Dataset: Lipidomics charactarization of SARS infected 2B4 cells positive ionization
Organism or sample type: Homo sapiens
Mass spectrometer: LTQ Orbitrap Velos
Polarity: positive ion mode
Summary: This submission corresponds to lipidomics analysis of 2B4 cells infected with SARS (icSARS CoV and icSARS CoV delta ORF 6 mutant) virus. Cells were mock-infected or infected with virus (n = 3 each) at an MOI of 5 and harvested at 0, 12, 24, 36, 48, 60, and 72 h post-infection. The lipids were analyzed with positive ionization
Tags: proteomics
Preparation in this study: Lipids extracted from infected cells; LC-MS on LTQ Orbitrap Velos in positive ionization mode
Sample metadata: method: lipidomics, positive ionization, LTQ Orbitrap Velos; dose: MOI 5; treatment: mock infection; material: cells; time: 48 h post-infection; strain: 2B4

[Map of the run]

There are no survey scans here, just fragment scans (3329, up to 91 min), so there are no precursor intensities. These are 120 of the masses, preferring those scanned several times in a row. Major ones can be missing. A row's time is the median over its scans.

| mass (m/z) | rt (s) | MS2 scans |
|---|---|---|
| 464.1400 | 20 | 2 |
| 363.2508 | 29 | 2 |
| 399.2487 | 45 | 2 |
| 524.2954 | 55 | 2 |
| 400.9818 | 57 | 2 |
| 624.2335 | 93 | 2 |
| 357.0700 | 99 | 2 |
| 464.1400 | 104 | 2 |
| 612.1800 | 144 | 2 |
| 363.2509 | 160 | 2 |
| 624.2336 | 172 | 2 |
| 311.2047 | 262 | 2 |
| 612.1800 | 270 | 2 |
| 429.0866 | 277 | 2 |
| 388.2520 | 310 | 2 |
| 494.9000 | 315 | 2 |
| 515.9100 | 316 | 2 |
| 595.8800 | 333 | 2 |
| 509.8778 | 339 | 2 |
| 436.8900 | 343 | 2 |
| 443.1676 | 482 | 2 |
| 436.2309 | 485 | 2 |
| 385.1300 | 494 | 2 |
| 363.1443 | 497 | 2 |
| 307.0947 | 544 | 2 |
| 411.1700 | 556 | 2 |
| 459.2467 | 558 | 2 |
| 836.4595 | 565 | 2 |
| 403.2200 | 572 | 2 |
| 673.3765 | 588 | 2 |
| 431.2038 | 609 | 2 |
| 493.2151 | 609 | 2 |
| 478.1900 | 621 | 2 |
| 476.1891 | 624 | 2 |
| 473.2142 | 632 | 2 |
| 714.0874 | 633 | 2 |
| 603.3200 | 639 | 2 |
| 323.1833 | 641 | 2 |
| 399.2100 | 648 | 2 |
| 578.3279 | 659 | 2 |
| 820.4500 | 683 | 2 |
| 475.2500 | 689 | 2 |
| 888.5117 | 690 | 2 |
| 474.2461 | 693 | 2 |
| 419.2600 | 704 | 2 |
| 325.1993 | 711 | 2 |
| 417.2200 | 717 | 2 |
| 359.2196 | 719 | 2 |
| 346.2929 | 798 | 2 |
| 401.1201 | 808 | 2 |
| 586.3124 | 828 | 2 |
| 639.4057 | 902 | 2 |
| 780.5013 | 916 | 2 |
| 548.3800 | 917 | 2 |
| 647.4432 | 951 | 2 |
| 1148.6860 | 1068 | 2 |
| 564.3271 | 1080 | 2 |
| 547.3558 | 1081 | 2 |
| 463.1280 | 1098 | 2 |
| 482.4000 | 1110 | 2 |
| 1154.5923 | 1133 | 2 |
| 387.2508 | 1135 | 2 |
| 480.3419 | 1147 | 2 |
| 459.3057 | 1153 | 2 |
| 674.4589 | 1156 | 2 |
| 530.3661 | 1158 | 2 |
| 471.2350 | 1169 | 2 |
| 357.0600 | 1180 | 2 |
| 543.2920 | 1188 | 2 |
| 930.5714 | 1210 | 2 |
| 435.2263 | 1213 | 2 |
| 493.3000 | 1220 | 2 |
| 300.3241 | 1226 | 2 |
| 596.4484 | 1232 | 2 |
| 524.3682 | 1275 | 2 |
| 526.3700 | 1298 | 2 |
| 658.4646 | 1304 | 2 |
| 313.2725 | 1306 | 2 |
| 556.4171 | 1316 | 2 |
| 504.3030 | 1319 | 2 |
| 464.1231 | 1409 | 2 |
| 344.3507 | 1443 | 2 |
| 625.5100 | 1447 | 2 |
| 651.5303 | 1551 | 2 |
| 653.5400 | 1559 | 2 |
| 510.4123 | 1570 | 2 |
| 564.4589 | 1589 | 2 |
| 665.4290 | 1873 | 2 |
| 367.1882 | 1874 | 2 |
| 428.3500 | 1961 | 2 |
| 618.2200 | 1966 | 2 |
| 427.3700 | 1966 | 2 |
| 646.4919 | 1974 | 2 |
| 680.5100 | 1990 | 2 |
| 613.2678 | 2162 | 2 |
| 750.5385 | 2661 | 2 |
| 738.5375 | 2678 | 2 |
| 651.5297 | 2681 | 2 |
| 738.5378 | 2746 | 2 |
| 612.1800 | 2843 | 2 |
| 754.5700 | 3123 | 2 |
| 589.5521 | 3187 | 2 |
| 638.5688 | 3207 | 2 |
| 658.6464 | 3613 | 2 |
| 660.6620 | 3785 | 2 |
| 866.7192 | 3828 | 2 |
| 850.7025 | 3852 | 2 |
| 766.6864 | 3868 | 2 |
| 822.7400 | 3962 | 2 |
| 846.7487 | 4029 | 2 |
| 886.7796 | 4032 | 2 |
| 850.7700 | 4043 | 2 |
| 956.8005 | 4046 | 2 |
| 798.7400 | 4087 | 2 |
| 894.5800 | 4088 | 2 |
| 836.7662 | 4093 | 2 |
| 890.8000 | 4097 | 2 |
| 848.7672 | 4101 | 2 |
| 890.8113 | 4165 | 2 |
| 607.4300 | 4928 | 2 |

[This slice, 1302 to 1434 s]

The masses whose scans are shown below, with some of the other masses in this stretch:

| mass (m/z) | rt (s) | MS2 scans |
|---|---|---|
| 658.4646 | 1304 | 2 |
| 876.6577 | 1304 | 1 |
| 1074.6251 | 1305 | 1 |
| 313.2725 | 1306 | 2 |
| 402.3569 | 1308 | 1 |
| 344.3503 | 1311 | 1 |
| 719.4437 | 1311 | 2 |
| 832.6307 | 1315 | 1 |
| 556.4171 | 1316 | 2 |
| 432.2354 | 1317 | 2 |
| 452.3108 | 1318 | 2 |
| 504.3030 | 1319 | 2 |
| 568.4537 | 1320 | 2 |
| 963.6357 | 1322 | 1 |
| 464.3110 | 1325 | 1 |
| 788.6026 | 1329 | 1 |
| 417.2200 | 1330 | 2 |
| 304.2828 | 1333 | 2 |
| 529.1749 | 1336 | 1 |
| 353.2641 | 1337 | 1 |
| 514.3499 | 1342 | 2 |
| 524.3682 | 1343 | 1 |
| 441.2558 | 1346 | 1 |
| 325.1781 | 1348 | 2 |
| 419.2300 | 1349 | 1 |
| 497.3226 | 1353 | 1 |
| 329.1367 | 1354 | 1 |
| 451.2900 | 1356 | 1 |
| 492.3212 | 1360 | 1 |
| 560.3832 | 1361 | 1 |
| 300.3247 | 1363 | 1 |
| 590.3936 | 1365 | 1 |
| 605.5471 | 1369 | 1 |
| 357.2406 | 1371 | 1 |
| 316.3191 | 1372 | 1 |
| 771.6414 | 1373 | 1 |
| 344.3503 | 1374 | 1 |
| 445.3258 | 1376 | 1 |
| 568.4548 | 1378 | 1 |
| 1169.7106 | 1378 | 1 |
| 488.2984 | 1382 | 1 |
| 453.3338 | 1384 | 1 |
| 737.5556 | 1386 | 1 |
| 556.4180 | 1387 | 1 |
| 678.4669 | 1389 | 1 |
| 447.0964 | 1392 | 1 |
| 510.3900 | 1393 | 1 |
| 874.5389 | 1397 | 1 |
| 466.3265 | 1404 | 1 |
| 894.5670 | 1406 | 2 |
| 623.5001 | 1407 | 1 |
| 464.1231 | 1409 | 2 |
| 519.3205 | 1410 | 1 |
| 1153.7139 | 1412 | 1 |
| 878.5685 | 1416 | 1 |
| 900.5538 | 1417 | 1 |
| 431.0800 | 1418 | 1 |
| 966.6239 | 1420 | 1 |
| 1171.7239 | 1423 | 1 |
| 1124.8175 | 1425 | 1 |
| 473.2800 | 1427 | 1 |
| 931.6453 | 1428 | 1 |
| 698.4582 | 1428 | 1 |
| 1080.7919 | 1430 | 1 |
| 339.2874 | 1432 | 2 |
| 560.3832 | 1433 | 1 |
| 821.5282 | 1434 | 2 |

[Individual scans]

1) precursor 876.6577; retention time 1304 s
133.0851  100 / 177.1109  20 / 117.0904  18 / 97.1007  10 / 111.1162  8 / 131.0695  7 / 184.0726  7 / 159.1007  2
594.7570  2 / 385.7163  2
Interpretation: Ion C44H94NO15+, likely [M+NH4]+ of C44H90O15; structure open. Class: Organooxygen compounds.
Assigned peaks:
  177.1109: C8H17O4+
  133.0851: C6H13O3+
  131.0695: C6H11O3+
  117.0904: C6H13O2+
  111.1162: C8H15+
  97.1007: C7H13+
Structure candidates for C44H90O15 [M+NH4]+, most likely first:
  CCCCCCCCCCCCCCCCOCCOCCOCCOCCOCCOCCOCCOCCOCCOCCOCCOCCOCCOCCO: 48%
  something else: 52%

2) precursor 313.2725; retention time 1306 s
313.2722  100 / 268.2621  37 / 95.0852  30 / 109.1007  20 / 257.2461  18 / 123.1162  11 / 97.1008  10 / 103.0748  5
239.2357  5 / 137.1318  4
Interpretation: Composition C19H37O3+; not identified further.
Assigned peaks:
  313.2722: C19H37O3+ (precursor)
  257.2461: C16H33O2+ (loss of C3H4O)
  239.2357: C16H31O+ (loss of C3H6O2)
  137.1318: C10H17+
  123.1162: C9H15+
  109.1007: C8H13+
  103.0748: C5H11O2+
  97.1008: C7H13+
  95.0852: C7H11+

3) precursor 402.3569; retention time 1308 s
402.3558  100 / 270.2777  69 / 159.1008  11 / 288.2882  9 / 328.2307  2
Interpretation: Best ion formula, uncertain: C23H48NO4+.
Assigned peaks:
  402.3558: C23H48NO4+ (precursor)
  288.2882: C17H38NO2+
  270.2777: C17H36NO+
  159.1008: C8H15O3+

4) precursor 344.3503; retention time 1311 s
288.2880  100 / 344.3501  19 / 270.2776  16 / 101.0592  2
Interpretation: Best ion formula, uncertain: C21H46NO2+.
Assigned peaks:
  344.3501: C21H46NO2+ (precursor)
  288.2880: C17H38NO2+ (loss of C4H8)
  270.2776: C17H36NO+ (loss of C4H10O)

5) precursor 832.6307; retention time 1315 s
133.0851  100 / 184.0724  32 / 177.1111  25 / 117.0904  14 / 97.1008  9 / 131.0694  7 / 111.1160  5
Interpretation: By mass alone: 133.0851 C6H13O3+, 131.0694 C6H11O3+, 117.0904 C6H13O2+, 111.1160 C8H15+, 97.1008 C7H13+. Often a marker: 133.0851 (polyethylene glycol unit); isomers are possible.

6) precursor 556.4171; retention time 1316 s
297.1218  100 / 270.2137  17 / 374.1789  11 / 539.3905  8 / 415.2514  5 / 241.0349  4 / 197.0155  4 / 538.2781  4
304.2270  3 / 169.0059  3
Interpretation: Unassigned.

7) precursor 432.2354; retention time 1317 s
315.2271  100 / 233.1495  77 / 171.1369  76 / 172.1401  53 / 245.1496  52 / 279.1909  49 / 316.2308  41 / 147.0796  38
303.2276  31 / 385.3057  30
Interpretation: Unassigned.

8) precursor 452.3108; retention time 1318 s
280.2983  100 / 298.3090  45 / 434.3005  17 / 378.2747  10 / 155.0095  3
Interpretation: Tentatively the lipid LPE O-17:1 (C22H46NO6P, [M+H]+).
Assigned peaks:
  434.3005: C22H45NO5P+ (loss of H2O)
  378.2747: C19H41NO4P+ (loss of C3H6O2)
  298.3090: C19H40NO+
  280.2983: C19H38N+

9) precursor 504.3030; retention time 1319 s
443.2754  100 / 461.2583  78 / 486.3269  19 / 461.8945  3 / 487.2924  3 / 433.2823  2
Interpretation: Probably LPE 18:0, C23H48NO7P, as [M+Na]+. A better scan would help confirm this.

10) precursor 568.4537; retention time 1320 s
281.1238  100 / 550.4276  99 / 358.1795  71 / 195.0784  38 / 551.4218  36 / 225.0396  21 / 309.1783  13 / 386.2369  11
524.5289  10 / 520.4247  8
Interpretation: Best ion formula, uncertain: C33H62NO6+.

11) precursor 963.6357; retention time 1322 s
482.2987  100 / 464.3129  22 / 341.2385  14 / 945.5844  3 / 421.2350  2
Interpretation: Best ion formula, uncertain: C46H97N2O14P2+. A better scan would help confirm this.
Assigned peaks:
  482.2987: C26H45NO5P+

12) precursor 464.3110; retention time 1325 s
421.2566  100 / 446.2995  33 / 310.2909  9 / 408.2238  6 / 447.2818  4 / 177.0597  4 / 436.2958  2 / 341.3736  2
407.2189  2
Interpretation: Composition C23H47NO6P+; not identified further. Class: Glycerophospholipids. A better scan would help confirm this.
Assigned peaks:
  446.2995: C23H45NO5P+ (loss of H2O)

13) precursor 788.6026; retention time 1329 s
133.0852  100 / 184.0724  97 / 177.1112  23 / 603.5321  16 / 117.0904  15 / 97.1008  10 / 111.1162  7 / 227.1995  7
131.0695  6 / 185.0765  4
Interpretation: By mass alone: 133.0852 C6H13O3+, 131.0695 C6H11O3+, 117.0904 C6H13O2+, 111.1162 C8H15+, 97.1008 C7H13+. Often a marker: 133.0852 (polyethylene glycol unit); isomers are possible.

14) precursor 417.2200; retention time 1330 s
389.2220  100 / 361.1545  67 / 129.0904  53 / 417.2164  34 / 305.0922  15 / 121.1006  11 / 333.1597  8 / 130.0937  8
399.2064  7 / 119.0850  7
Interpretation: By mass alone: 129.0904 C7H13O2+, 121.1006 C9H13+, 119.0850 C9H11+. Candidate ion formulas, none certain: C23H33N2O3S+ 0.15.

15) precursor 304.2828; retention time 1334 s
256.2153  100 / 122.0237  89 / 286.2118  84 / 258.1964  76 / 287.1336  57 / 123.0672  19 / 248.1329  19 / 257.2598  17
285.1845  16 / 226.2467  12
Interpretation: Composition C17H38NO3+; not identified further. A better scan would help confirm this.

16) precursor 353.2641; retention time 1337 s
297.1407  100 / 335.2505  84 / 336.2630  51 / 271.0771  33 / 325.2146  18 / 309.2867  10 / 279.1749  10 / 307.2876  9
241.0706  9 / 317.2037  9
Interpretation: Best ion formula, uncertain: C19H38NaO4+. This ion alone may not settle the call.

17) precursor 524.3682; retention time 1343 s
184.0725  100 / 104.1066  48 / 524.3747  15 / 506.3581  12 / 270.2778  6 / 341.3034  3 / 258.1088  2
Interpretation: Level 3: LPC 18:0 | C26H54NO7P | [M+H]+. The spectrum gives chain length, not branching or attachment site.
Assigned peaks:
  524.3747: C26H55NO7P+ (precursor)
  506.3581: C26H53NO6P+ (loss of H2O)
  270.2778: C17H36NO+
  184.0725: C5H15NO4P+
  104.1066: C5H14NO+

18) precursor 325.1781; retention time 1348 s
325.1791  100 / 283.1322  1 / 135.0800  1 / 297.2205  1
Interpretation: Best ion formula, uncertain: C21H25O3+.
Assigned peaks:
  325.1791: C21H25O3+ (precursor)
  283.1322: C18H19O3+ (loss of C3H6)
  135.0800: C9H11O+
Structure candidates for C21H24O3 [M+H]+, most likely first:
  COc1c(C(C)C)ccc2c1CC=C1C3=C(CCC12C)C(=O)OC3: 14%
  something else: 86%

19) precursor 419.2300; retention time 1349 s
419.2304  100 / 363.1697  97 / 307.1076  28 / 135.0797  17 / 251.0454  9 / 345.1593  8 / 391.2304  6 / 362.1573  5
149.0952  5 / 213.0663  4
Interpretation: Ion C24H36O4P+, likely [M+H]+ of C24H35O4P; structure open.
Assigned peaks:
  419.2304: C24H36O4P+ (precursor)
  363.1697: C20H28O4P+ (loss of C4H8)
  345.1593: C20H26O3P+ (loss of C4H10O)
  307.1076: C16H20O4P+
  251.0454: C12H12O4P+
  213.0663: C10H14O3P+
  149.0952: C10H13O+
  135.0797: C9H11O+

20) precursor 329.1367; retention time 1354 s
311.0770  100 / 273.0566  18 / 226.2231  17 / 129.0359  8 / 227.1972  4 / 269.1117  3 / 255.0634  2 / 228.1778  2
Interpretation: Best ion formula, uncertain: C19H21O5+. A better scan would help confirm this. Some main peaks are unassigned, so the spectrum may be mixed.

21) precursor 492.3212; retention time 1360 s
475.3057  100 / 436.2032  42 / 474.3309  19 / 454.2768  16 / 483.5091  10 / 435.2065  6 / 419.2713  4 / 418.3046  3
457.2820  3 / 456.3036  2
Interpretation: Best ion formula, uncertain: C28H47NO4P+. This ion alone may not settle the call. Some main peaks are unassigned, so the spectrum may be mixed.

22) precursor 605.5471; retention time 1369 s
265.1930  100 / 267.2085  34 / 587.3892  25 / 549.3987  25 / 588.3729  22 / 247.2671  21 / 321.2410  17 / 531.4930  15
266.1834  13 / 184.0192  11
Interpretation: Best ion formula, uncertain: C39H73O4+.
Assigned peaks:
  321.2410: C20H33O3+
  267.2085: C20H27+
  265.1930: C20H25+

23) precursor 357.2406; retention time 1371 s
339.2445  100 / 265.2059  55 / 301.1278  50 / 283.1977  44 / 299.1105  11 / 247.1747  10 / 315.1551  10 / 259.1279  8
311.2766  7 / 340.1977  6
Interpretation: Composition C23H33O3+; not identified further. A better scan would help confirm this. Some main peaks are unassigned, so the spectrum may be mixed.

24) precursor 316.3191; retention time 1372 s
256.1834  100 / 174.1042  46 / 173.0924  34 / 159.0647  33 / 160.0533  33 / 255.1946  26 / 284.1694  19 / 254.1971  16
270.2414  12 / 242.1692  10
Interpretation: Best ion formula, uncertain: C19H42NO2+.

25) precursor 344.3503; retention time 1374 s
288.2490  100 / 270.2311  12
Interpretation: Best ion formula, uncertain: C21H46NO2+. Some main peaks are unassigned, so the spectrum may be mixed.

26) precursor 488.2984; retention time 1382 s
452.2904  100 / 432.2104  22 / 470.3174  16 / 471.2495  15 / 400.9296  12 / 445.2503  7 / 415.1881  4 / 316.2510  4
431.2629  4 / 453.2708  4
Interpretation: Best ion formula, uncertain: C28H42NO6+. A better scan would help confirm this. Some main peaks are unassigned, so the spectrum may be mixed.

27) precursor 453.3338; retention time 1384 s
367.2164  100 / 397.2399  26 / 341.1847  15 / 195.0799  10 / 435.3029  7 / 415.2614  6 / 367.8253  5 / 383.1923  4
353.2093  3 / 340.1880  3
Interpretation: Best ion formula, uncertain: C30H45O3+. Some main peaks are unassigned, so the spectrum may be mixed.

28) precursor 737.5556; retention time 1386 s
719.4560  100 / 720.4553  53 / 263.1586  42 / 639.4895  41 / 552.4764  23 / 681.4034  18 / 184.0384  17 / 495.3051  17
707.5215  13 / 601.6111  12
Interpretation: Best ion formula, uncertain: C42H78N2O6P+. A better scan would help confirm this.

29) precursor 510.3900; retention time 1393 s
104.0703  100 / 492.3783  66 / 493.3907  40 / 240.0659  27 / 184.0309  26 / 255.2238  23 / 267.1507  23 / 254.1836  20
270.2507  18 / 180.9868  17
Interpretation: Best ion formula, uncertain: C26H57NO6P+.

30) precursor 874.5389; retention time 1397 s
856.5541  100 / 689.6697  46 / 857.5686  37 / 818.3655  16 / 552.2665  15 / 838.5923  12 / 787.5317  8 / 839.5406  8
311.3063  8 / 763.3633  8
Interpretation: Best ion formula, uncertain: C45H81NO13P+. This ion alone may not settle the call. Some main peaks are unassigned, so the spectrum may be mixed.

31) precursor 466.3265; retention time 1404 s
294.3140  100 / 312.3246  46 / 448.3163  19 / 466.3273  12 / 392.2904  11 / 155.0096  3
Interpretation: Ion C23H49NO6P+, likely [M+H]+ of C23H48NO6P; structure open. Class: Glycerophospholipids.
Assigned peaks:
  466.3273: C23H49NO6P+ (precursor)
  448.3163: C23H47NO5P+ (loss of H2O)
  392.2904: C20H43NO4P+ (loss of C3H6O2)
  312.3246: C20H42NO+
  294.3140: C20H40N+

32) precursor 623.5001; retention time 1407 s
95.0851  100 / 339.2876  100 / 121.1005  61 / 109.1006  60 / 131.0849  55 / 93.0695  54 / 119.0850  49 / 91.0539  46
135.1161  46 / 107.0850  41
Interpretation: Ion C41H67O4+, likely [M+H-H2O]+ of C41H68O5; structure open. Class: Glycerolipids.
Assigned peaks:
  339.2876: C21H39O3+
  135.1161: C10H15+
  131.0849: C10H11+
  121.1005: C9H13+
  119.0850: C9H11+
  109.1006: C8H13+
  107.0850: C8H11+
  95.0851: C7H11+
  93.0695: C7H9+
  91.0539: C7H7+

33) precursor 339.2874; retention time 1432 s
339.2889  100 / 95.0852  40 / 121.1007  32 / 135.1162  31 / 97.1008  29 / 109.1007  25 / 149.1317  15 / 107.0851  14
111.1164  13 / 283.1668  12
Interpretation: Composition C21H39O3+; not identified further.
Assigned peaks:
  339.2889: C21H39O3+ (precursor)
  149.1317: C11H17+
  135.1162: C10H15+
  121.1007: C9H13+
  111.1164: C8H15+
  109.1007: C8H13+
  107.0851: C8H11+
  97.1008: C7H13+
  95.0852: C7H11+

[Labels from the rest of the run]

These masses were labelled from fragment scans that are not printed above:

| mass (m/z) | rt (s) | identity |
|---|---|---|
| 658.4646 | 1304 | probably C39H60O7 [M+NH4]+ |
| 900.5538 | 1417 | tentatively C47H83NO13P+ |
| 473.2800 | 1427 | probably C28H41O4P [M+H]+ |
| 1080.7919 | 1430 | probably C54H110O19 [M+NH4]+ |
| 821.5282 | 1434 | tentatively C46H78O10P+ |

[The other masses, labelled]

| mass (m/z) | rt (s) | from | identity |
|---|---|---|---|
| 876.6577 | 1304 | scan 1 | probably C44H90O15 [M+NH4]+ |
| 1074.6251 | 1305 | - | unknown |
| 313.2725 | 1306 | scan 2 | C19H37O3+ |
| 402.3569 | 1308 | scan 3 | tentatively C23H48NO4+ |
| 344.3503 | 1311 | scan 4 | tentatively C21H46NO2+ |
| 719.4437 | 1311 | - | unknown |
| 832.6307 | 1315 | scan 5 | unknown |
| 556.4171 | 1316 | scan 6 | unknown |
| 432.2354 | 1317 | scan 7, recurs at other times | unknown (perhaps background, or a peak's tail) |
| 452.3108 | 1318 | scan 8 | tentatively LPE O-17:1, C22H46NO6P [M+H]+ |
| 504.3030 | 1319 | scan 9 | likely LPE 18:0, C23H48NO7P [M+Na]+ |
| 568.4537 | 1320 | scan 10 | tentatively C33H62NO6+ |
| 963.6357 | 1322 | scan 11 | tentatively C46H97N2O14P2+ |
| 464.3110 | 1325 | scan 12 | probably C23H47NO6P+ |
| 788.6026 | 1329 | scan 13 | unknown |
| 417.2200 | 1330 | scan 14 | unknown |
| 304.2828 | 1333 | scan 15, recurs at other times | probably C17H38NO3+ (perhaps background, or a peak's tail) |
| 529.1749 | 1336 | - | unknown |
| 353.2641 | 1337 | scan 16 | tentatively C19H38NaO4+ |
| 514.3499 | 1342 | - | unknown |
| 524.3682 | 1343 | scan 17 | LPC 18:0, C26H54NO7P [M+H]+ |
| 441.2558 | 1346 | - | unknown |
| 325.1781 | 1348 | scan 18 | tentatively C21H25O3+ |
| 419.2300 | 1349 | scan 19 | probably C24H35O4P [M+H]+ |
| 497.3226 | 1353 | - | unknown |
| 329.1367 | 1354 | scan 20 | tentatively C19H21O5+ (the spectrum may be mixed) |
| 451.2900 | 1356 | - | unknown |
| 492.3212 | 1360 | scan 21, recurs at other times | tentatively C28H47NO4P+ (the spectrum may be mixed) (perhaps background, or a peak's tail) |
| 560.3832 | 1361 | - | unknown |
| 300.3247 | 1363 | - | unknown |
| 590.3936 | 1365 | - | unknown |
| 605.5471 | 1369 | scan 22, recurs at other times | tentatively C39H73O4+ (perhaps background, or a peak's tail) |
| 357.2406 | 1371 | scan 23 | probably C23H33O3+ (the spectrum may be mixed) |
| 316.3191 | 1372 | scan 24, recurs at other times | tentatively C19H42NO2+ (perhaps background, or a peak's tail) |
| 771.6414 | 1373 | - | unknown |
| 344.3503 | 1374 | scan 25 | tentatively C21H46NO2+ (the spectrum may be mixed) |
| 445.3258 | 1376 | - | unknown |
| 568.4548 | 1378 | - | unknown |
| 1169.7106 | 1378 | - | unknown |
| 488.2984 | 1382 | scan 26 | tentatively C28H42NO6+ (the spectrum may be mixed) |
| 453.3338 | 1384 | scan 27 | tentatively C30H45O3+ (the spectrum may be mixed) |
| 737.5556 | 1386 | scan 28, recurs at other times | tentatively C42H78N2O6P+ (perhaps background, or a peak's tail) |
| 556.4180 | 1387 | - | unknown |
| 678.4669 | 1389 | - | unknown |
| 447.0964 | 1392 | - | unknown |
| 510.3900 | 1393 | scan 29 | tentatively C26H57NO6P+ |
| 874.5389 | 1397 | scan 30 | tentatively C45H81NO13P+ (the spectrum may be mixed) |
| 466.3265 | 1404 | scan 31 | probably C23H48NO6P [M+H]+ |
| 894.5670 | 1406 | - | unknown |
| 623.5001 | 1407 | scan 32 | probably C41H68O5 [M+H-H2O]+ |
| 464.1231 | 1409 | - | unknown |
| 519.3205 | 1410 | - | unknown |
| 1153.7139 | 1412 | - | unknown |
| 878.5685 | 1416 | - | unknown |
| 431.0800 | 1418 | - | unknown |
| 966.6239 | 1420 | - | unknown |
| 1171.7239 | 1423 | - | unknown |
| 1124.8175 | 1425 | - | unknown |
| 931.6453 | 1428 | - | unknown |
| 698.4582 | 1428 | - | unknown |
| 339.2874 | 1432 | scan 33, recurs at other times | C21H39O3+ (perhaps background, or a peak's tail) |
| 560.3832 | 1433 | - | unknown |